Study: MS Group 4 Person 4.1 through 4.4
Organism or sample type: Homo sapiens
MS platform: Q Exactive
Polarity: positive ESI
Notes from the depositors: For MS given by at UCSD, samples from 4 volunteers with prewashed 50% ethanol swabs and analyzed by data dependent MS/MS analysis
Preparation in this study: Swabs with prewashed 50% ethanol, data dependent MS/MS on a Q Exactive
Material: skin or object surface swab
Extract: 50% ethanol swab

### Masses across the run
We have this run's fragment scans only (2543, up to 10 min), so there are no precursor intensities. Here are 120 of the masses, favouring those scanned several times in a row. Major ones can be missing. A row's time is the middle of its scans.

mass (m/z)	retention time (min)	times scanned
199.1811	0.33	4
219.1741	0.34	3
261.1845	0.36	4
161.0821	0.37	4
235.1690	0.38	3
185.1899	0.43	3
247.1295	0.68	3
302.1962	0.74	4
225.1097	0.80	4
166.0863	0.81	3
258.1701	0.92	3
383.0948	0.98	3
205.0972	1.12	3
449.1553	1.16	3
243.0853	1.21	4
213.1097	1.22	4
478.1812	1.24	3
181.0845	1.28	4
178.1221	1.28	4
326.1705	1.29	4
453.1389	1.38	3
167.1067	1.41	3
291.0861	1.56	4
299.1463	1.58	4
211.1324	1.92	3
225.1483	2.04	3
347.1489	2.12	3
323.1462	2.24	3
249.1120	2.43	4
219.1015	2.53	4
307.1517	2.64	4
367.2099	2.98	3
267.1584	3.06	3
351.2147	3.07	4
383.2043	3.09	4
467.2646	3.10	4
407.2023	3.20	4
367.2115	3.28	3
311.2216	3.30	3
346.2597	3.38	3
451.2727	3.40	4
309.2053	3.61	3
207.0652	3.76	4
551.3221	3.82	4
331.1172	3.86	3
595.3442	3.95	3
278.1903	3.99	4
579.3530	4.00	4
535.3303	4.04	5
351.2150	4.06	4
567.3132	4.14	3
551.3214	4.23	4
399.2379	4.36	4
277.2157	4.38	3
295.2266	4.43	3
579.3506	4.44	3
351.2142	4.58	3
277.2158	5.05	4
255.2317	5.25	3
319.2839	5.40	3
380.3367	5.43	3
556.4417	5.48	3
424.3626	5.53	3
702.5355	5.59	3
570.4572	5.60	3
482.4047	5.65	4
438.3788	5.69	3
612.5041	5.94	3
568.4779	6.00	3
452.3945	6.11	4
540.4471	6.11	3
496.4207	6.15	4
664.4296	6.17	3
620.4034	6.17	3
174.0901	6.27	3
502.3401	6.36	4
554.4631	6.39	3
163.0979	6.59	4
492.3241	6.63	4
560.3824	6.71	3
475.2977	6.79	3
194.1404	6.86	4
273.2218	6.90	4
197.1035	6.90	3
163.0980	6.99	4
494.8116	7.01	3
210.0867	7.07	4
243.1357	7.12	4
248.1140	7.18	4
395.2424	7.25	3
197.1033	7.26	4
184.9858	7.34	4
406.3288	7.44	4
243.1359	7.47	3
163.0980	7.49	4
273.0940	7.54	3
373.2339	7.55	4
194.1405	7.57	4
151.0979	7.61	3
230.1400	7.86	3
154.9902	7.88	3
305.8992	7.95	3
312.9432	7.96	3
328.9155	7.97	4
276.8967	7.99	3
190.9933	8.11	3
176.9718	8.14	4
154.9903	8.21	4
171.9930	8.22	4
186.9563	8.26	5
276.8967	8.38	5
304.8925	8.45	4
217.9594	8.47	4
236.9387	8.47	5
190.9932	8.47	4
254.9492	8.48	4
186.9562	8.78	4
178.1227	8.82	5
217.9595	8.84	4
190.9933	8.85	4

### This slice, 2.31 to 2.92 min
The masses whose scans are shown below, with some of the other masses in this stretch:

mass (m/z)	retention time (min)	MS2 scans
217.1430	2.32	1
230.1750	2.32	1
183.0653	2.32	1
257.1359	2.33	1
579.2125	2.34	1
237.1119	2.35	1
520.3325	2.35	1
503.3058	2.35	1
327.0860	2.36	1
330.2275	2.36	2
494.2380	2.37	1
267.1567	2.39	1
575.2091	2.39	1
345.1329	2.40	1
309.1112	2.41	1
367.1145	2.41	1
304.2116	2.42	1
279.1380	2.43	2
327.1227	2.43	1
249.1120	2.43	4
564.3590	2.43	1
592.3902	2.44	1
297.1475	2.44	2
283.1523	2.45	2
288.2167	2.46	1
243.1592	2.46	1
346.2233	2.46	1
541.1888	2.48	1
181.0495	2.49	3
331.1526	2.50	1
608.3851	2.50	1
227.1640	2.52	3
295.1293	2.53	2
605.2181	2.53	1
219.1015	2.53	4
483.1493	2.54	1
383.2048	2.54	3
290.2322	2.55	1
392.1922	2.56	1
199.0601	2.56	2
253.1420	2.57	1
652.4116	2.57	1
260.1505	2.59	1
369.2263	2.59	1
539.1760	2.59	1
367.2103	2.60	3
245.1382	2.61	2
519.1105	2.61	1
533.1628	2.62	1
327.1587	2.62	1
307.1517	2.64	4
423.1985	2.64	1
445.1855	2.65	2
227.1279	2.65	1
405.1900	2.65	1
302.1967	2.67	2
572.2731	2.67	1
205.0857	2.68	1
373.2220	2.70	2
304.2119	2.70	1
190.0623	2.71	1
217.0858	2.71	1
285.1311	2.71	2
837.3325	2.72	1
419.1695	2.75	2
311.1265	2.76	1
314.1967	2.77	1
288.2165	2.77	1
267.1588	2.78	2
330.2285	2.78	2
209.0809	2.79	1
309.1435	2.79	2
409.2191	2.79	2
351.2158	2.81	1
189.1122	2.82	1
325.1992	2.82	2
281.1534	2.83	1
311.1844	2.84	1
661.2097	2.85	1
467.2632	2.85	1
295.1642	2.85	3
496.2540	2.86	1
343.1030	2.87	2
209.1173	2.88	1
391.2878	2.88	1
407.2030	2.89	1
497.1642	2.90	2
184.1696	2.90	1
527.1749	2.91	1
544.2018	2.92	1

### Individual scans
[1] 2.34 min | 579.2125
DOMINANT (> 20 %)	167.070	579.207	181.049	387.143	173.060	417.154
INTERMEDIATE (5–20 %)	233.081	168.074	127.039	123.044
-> Fragments with one fitting formula: 127.039 C6H7O3+, 123.044 C7H7O2+. Tentative formulas, best first: C34H31N2O7+, score 0.22. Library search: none.

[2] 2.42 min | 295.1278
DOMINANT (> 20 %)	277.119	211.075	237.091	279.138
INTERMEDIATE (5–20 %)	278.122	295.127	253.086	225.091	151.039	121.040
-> Mass differences fit H2O to 277.119. Formula: undetermined. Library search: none.

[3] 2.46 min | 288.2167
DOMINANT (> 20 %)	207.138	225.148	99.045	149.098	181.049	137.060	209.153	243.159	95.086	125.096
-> Mass differences fit C2H7N to 243.159. C15H30NO4+; most likely C15H26O4 as [M+NH4]+. No structure assigned.

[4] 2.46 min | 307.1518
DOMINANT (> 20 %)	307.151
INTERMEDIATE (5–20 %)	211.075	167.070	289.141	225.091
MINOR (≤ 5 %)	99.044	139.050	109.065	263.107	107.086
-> Mass differences fit H2O to 289.141. C15H24NaO5+; most likely C15H24O5 as [M+Na]+. No structure assigned. This scan alone may not settle the call.

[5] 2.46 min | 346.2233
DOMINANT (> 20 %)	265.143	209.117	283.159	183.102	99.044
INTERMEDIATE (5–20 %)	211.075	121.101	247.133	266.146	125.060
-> Fragments with one fitting formula: 125.060 C7H9O2+, 121.101 C9H13+, 99.044 C5H7O2+. Formula: undetermined. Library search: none.

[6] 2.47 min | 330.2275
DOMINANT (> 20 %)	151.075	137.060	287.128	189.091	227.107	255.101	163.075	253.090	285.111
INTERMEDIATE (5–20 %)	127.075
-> Tentative composition C17H32NO5+.

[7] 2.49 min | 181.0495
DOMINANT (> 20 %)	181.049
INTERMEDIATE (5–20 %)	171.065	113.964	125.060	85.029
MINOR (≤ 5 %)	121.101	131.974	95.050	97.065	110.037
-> Mass differences fit C3H2O3 to 95.050. [M+H-H2O]+ of C9H10O5; best candidate, uncertain: Syringic acid, COc1cc(C(=O)O)cc(OC)c1O.

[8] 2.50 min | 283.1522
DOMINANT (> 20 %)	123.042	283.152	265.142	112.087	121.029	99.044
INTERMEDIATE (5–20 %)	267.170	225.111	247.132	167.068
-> Mass differences fit H2O to 265.142, 2 H2O to 247.132. Fragments with one fitting formula: 112.087 C5H10N3+, 99.044 C5H7O2+. Formula: undetermined. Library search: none.

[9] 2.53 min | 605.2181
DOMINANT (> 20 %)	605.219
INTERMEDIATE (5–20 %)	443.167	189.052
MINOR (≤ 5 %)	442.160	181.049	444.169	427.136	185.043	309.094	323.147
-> Mass differences fit C6H10O5 to 443.167. Tentatively Tortoside B (Manglieside E), COc1cc(C2OCC(Cc3cc(OC)c(OC4OC(CO)C(O)C(O)C4O)c(OC)c3)C2CO)cc(OC)c1O or a related isomer (C28H38O13, [M+Na]+).
Candidates for C28H38O13 [M+Na]+, with the chance of each: 0.19 Tortoside B (Manglieside E), COc1cc(C2OCC(Cc3cc(OC)c(OC4OC(CO)C(O)C(O)C4O)c(OC)c3)C2CO)cc(OC)c1O; 0.15 5,5'-Dimethoxylariciresinol 4-O-glucoside, COc1cc(CC2COC(c3cc(OC)c(OC4OC(CO)C(O)C(O)C4O)c(OC)c3)C2CO)cc(OC)c1O; 0.07 COc1cc(C2CC(CO)C(Cc3cc(OC)c(OC4OC(CO)C(O)C(O)C4O)c(OC)c3)O2)cc(OC)c1O; 0.59 none of these

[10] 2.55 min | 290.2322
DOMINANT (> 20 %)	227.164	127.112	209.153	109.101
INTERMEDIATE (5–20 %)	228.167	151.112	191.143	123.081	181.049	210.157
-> C15H32NO4+; most likely C15H28O4 as [M+NH4]+. No structure assigned.

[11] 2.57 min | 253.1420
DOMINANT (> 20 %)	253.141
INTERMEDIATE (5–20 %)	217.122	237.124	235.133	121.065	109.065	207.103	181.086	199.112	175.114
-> Mass differences fit H2O to 235.133, 2 H2O to 217.122, 3 H2O to 199.112. Fragments with one fitting formula: 121.065 C8H9O+, 109.065 C7H9O+. Formula: undetermined. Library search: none.

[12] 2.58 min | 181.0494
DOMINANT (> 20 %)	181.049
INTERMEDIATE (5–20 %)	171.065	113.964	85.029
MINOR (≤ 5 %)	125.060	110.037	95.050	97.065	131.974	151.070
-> Mass differences fit C3H2O3 to 95.050. [M+H-H2O]+ of C9H10O5; best candidate, uncertain: Syringic acid, COc1cc(C(=O)O)cc(OC)c1O.
Candidates for C9H10O5 [M+H-H2O]+, with the chance of each: 0.56 Syringic acid, COc1cc(C(=O)O)cc(OC)c1O; 0.04 3-Hydroxy-4,5-dimethoxybenzoic acid, COc1cc(C(=O)O)cc(O)c1OC; 0.40 none of these

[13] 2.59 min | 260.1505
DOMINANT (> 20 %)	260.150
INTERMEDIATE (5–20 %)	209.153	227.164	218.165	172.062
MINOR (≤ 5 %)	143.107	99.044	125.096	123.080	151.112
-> Fragments with one fitting formula: 151.112 C10H15O+, 143.107 C8H15O2+, 125.096 C8H13O+, 123.080 C8H11O+, 99.044 C5H7O2+. Formula: undetermined. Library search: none.

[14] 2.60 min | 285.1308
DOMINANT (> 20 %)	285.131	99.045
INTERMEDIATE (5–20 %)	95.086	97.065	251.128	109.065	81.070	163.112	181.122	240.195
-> Tentative composition C12H22NaO6+. This ion alone may not settle the call.

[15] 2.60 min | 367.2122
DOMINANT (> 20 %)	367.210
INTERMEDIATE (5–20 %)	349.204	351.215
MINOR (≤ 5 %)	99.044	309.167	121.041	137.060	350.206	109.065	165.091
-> Fragments with one fitting formula: 109.065 C7H9O+, 99.044 C5H7O2+. Formula: undetermined. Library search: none.

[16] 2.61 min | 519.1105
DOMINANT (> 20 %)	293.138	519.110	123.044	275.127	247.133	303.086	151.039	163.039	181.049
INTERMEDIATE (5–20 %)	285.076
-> C22H24NaO13+; most likely C22H24O13 as [M+Na]+. No structure assigned. This scan alone may not settle the call.

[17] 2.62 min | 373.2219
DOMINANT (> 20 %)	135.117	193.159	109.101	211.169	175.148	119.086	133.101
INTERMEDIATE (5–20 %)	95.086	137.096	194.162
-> Mass differences fit C6H10O5 to 211.169, C6H12O6 to 193.159. C19H33O7+; most likely C19H32O7 as [M+H]+. No structure assigned. Likely class: Fatty Acyls.
Candidates for C19H32O7 [M+H]+, with the chance of each: 0.12 CC1=CC(=O)CC(C)(C)C1CCC(C)OC1OC(CO)C(O)C(O)C1O; 0.88 none of these

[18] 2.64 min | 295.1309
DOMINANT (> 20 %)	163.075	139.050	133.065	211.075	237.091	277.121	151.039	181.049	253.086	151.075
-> Mass differences fit H2O to 277.121. Tentative formulas, best first: C11H23N2O5S+, score 0.58. The first would be C11H22N2O5S as [M+H]+. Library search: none.

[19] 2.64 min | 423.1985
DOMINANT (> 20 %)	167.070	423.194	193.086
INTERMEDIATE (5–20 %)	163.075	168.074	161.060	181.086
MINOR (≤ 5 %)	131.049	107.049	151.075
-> Tentative formulas, best first: C26H31O3S+, score 0.33; C20H32NaO8+, score 0.24. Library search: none.

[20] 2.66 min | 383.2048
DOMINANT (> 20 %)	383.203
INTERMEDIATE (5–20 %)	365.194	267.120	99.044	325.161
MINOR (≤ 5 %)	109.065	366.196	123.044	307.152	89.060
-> Mass differences fit H2O to 365.194. Tentative composition C18H32NaO7+. This scan alone may not settle the call.

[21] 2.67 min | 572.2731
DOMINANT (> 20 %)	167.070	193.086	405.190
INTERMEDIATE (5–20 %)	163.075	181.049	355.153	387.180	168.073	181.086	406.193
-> Tentatively Ssioriside, COc1cc(CC(CO)C(COC2OCC(O)C(O)C2O)Cc2cc(OC)c(O)c(OC)c2)cc(OC)c1O or a related isomer (C27H38O12, [M+NH4]+).

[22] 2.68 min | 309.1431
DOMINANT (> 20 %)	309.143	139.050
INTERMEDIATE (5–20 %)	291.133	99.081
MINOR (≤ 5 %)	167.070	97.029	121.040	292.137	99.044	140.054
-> Mass differences fit H2O to 291.133. Fragments with one fitting formula: 139.050 C6H7N2O2+, 99.081 C6H11O+, 99.044 C5H7O2+, 97.029 C5H5O2+. Formula: undetermined. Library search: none.

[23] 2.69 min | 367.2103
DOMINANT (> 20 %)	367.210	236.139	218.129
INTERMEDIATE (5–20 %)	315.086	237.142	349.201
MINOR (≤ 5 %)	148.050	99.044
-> C18H32NaO6+; most likely C18H32O6 as [M+Na]+. No structure assigned. This scan alone may not settle the call.
Candidates for C18H32O6 [M+Na]+, with the chance of each: 0.12 delta14-9-PhytoF, CCC(O)C=CC(O)C1CC(O)C(CCCCCCCC(=O)O)O1; 0.05 delta10-13-PhytoF, CCC1OC(C(O)C=CC(O)CCCCCCCC(=O)O)CC1O; 0.05 delta14-10-PhytoF, CCC(O)C=CC1OC(C(O)CCCCCCCC(=O)O)CC1O; 0.05 FA 18:2+4O, CCC(O)C1CC(O)C(C=CC(O)CCCCCCCC(=O)O)O1; 0.04 CCC(O)C1CC(O)C(CC=CCC(O)CCCCCC(=O)O)O1; 0.69 none of these

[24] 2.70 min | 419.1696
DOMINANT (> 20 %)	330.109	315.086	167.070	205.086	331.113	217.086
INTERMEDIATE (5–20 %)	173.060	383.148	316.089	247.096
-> Mass differences fit 2 H2O to 383.148. Likely syringaresinol, COc1cc(C2OCC3C(c4cc(OC)c(O)c(OC)c4)OCC23)cc(OC)c1O or a close isomer (C22H26O8, [M+H]+).
Candidates for C22H26O8 [M+H]+, with the chance of each: 0.41 syringaresinol, COc1cc(C2OCC3C(c4cc(OC)c(O)c(OC)c4)OCC23)cc(OC)c1O; 0.59 none of these

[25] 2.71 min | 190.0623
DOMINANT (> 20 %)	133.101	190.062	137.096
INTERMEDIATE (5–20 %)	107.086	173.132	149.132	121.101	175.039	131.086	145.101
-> Fragments with one fitting formula: 107.086 C8H11+. Formula: undetermined. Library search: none.

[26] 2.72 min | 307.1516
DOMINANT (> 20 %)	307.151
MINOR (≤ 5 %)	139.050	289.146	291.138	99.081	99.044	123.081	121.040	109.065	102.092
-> Tentative composition C15H24NaO5+. This scan alone may not settle the call.

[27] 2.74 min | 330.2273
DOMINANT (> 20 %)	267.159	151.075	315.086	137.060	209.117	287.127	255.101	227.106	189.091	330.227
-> C17H32NO5+; most likely C17H28O5 as [M+NH4]+. No structure assigned.

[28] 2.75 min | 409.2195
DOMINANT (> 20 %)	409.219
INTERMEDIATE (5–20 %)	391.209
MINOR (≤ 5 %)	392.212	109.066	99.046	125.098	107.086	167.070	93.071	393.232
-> Mass differences fit H2O to 391.209. C20H34NaO7+; most likely C20H34O7 as [M+Na]+. No structure assigned. This scan alone may not settle the call.

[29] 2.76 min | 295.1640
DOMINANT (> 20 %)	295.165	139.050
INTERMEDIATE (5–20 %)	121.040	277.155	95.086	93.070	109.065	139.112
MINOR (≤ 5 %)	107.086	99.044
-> Mass differences fit H2O to 277.155. C15H23N2O4+; most likely C15H22N2O4 as [M+H]+. No structure assigned.

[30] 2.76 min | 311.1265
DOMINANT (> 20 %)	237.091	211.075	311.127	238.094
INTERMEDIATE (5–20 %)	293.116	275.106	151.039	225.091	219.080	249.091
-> Mass differences fit H2O to 293.116, 2 H2O to 275.106. Tentative formulas, best first: C19H19O4+, score 0.71; C11H23N2O6S+, score 0.11; C14H20ClN4O2+, score 0.08. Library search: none.

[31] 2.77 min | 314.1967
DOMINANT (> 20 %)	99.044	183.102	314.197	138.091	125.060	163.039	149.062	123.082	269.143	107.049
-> Tentative composition C16H28NO5+.

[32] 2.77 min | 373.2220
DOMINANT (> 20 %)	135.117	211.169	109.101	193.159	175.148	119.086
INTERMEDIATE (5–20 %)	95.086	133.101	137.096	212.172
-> Mass differences fit C6H10O5 to 211.169, C6H12O6 to 193.159. C19H33O7+; most likely C19H32O7 as [M+H]+. No structure assigned. Likely class: Fatty Acyls.
Candidates for C19H32O7 [M+H]+, with the chance of each: 0.12 CC1=CC(=O)CC(C)(C)C1CCC(C)OC1OC(CO)C(O)C(O)C1O; 0.88 none of these

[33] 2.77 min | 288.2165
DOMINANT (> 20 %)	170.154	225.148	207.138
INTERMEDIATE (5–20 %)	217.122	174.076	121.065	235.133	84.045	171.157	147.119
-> Tentative composition C15H30NO4+.

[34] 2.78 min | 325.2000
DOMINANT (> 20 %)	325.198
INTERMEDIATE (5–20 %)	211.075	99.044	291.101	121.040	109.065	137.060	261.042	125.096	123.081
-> Fragments with one fitting formula: 125.096 C8H13O+, 123.081 C8H11O+, 109.065 C7H9O+, 99.044 C5H7O2+. Formula: undetermined. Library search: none.

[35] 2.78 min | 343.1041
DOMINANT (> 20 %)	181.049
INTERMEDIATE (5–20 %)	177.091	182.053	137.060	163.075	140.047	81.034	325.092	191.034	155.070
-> Fragments with one fitting formula: 155.070 C8H11O3+, 81.034 C5H5O+. Tentative formulas, best first: C16H15N4O5+, score 0.36. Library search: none.

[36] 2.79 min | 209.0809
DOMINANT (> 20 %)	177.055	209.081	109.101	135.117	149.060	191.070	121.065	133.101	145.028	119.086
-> Mass differences fit H2O to 191.070, CH4O to 177.055, C2H4O2 to 149.060. [M+H]+ of C11H12O4; best candidate, uncertain: Sinapaldehyde, COc1cc(C=CC=O)cc(OC)c1O.
Candidates for C11H12O4 [M+H]+, with the chance of each: 0.53 Sinapaldehyde, COc1cc(C=CC=O)cc(OC)c1O; 0.47 none of these

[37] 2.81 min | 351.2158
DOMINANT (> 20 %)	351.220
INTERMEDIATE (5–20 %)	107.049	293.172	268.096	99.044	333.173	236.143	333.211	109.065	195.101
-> Fragments with one fitting formula: 109.065 C7H9O+, 107.049 C7H7O+, 99.044 C5H7O2+. Formula: undetermined. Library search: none.

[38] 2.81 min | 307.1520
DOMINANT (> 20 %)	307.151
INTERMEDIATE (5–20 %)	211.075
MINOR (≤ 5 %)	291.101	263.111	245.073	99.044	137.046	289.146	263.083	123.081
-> Tentative composition C15H24NaO5+. This scan alone may not settle the call.

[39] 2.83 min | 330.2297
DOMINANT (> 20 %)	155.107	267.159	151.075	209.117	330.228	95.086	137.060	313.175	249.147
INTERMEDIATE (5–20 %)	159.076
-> Fragments with one fitting formula: 95.086 C7H11+. Formula: undetermined. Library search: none.

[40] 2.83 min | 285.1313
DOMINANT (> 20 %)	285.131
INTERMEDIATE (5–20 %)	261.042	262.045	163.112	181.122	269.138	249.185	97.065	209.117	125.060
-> Tentative composition C12H22NaO6+. This ion alone may not settle the call.

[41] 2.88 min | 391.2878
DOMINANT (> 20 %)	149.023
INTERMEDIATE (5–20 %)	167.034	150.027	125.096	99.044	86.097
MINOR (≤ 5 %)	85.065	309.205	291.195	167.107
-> Fragments with one fitting formula: 125.096 C8H13O+, 99.044 C5H7O2+, 86.097 C5H12N+. Tentative formulas, best first: C21H43O4S+, score 0.22. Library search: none.

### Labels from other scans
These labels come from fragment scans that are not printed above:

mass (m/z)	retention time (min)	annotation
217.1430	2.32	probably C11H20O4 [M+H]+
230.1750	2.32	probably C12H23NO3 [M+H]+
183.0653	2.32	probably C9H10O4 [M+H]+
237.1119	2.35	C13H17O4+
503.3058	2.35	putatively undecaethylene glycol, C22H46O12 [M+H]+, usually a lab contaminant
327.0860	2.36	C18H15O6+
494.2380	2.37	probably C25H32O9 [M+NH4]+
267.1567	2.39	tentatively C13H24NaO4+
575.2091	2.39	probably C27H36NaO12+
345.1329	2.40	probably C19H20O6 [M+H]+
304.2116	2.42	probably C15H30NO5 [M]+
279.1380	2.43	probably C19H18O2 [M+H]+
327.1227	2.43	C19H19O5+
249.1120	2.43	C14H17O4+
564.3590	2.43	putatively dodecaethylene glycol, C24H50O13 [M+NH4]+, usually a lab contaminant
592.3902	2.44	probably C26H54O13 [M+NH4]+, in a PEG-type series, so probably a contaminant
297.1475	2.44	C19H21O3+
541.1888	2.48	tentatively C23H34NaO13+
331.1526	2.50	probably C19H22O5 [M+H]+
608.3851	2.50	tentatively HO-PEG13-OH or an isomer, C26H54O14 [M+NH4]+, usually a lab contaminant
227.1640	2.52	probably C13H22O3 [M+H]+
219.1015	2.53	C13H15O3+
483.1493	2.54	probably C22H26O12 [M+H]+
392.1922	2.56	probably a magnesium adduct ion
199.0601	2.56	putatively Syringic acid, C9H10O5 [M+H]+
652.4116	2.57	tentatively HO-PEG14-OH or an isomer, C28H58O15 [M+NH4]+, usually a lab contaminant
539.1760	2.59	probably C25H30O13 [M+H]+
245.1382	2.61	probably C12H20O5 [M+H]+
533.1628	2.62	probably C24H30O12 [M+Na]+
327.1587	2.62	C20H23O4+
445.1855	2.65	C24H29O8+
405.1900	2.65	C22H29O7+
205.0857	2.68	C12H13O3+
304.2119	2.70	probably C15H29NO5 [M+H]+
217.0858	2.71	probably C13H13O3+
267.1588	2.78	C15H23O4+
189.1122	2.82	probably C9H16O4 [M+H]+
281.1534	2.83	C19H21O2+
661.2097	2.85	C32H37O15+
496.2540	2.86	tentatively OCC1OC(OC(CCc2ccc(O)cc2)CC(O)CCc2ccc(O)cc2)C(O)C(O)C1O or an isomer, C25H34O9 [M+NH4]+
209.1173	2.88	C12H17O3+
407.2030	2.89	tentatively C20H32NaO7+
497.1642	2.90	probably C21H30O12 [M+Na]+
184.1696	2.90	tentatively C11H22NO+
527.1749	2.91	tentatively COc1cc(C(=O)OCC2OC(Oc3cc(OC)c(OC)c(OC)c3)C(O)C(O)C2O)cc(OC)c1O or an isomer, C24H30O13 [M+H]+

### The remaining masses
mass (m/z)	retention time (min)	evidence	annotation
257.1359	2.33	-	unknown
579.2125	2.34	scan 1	unknown
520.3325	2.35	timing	probably [M+NH4]+ of the molecule that gives 503.3058 (putatively undecaethylene glycol), usually a lab contaminant
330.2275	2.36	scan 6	tentatively C17H32NO5+
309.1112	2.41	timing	probably [M+H-2H2O]+ of the molecule that gives 345.1329 (C19H20O6)
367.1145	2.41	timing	probably [M+Na]+ of the molecule that gives 345.1329 (C19H20O6)
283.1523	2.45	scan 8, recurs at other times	unknown (perhaps background, or a peak's tail)
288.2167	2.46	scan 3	probably C15H26O4 [M+NH4]+
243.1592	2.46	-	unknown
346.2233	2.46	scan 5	unknown
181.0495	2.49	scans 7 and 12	tentatively Syringic acid, C9H10O5 [M+H-H2O]+
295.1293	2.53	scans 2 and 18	unknown
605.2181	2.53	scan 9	tentatively Tortoside B (Manglieside E) or an isomer, C28H38O13 [M+Na]+
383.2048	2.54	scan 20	tentatively C18H32NaO7+
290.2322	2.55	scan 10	probably C15H28O4 [M+NH4]+
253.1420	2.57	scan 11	unknown
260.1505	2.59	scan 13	unknown
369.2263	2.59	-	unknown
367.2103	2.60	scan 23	probably C18H32O6 [M+Na]+
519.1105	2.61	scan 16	probably C22H24O13 [M+Na]+
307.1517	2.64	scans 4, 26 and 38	probably C15H24O5 [M+Na]+
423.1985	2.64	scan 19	unknown
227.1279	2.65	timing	probably [M+H-H2O]+ of the molecule that gives 245.1382 (C12H20O5)
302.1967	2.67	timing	probably [M+NH4]+ of the molecule that gives 307.1517 (C15H24O5)
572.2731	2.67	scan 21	tentatively Ssioriside or an isomer, C27H38O12 [M+NH4]+
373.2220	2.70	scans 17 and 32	probably C19H32O7 [M+H]+
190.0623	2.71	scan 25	unknown
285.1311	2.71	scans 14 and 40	tentatively C12H22NaO6+
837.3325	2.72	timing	probably [2M+H]+ of the molecule that gives 419.1695 (likely syringaresinol or an isomer)
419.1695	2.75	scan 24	likely syringaresinol or an isomer, C22H26O8 [M+H]+
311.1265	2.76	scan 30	unknown
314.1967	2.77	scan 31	tentatively C16H28NO5+
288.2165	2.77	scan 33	tentatively C15H30NO4+
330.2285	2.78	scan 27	probably C17H28O5 [M+NH4]+
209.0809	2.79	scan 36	tentatively Sinapaldehyde, C11H12O4 [M+H]+
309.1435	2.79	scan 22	unknown
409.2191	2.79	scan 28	probably C20H34O7 [M+Na]+
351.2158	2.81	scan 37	unknown
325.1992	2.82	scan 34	unknown
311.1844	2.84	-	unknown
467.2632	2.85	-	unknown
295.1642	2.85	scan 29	probably C15H22N2O4 [M+H]+
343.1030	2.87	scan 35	unknown
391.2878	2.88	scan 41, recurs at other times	unknown (perhaps background, or a peak's tail)
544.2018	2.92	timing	probably [M+NH4]+ of the molecule that gives 527.1749 (C24H30O13)

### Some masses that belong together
- At 2.35 min, 2 masses probably come from one molecule, putatively undecaethylene glycol (C22H46O12), usually a lab contaminant: 503.3058 [M+H]+ and 520.3325 [M+NH4]+.
- At 2.40 min, 3 masses probably come from one molecule, C19H20O6: 345.1329 [M+H]+, 367.1145 [M+Na]+ and 309.1112 [M+H-2H2O]+.
- At 2.61 min, 2 masses probably come from one molecule, C12H20O5: 245.1382 [M+H]+ and 227.1279 [M+H-H2O]+.
- At 2.64 min, 2 masses probably come from one molecule, C15H24O5: 307.1517 [M+Na]+ and 302.1967 [M+NH4]+.
- At 2.75 min, 2 masses probably come from one molecule, likely syringaresinol or an isomer (C22H26O8): 419.1695 [M+H]+ and 837.3325 [2M+H]+.
- At 2.91 min, 2 masses probably come from one molecule, tentatively COc1cc(C(=O)OCC2OC(Oc3cc(OC)c(OC)c(OC)c3)C(O)C(O)C2O)cc(OC)c1O or an isomer (C24H30O13): 527.1749 [M+H]+ and 544.2018 [M+NH4]+.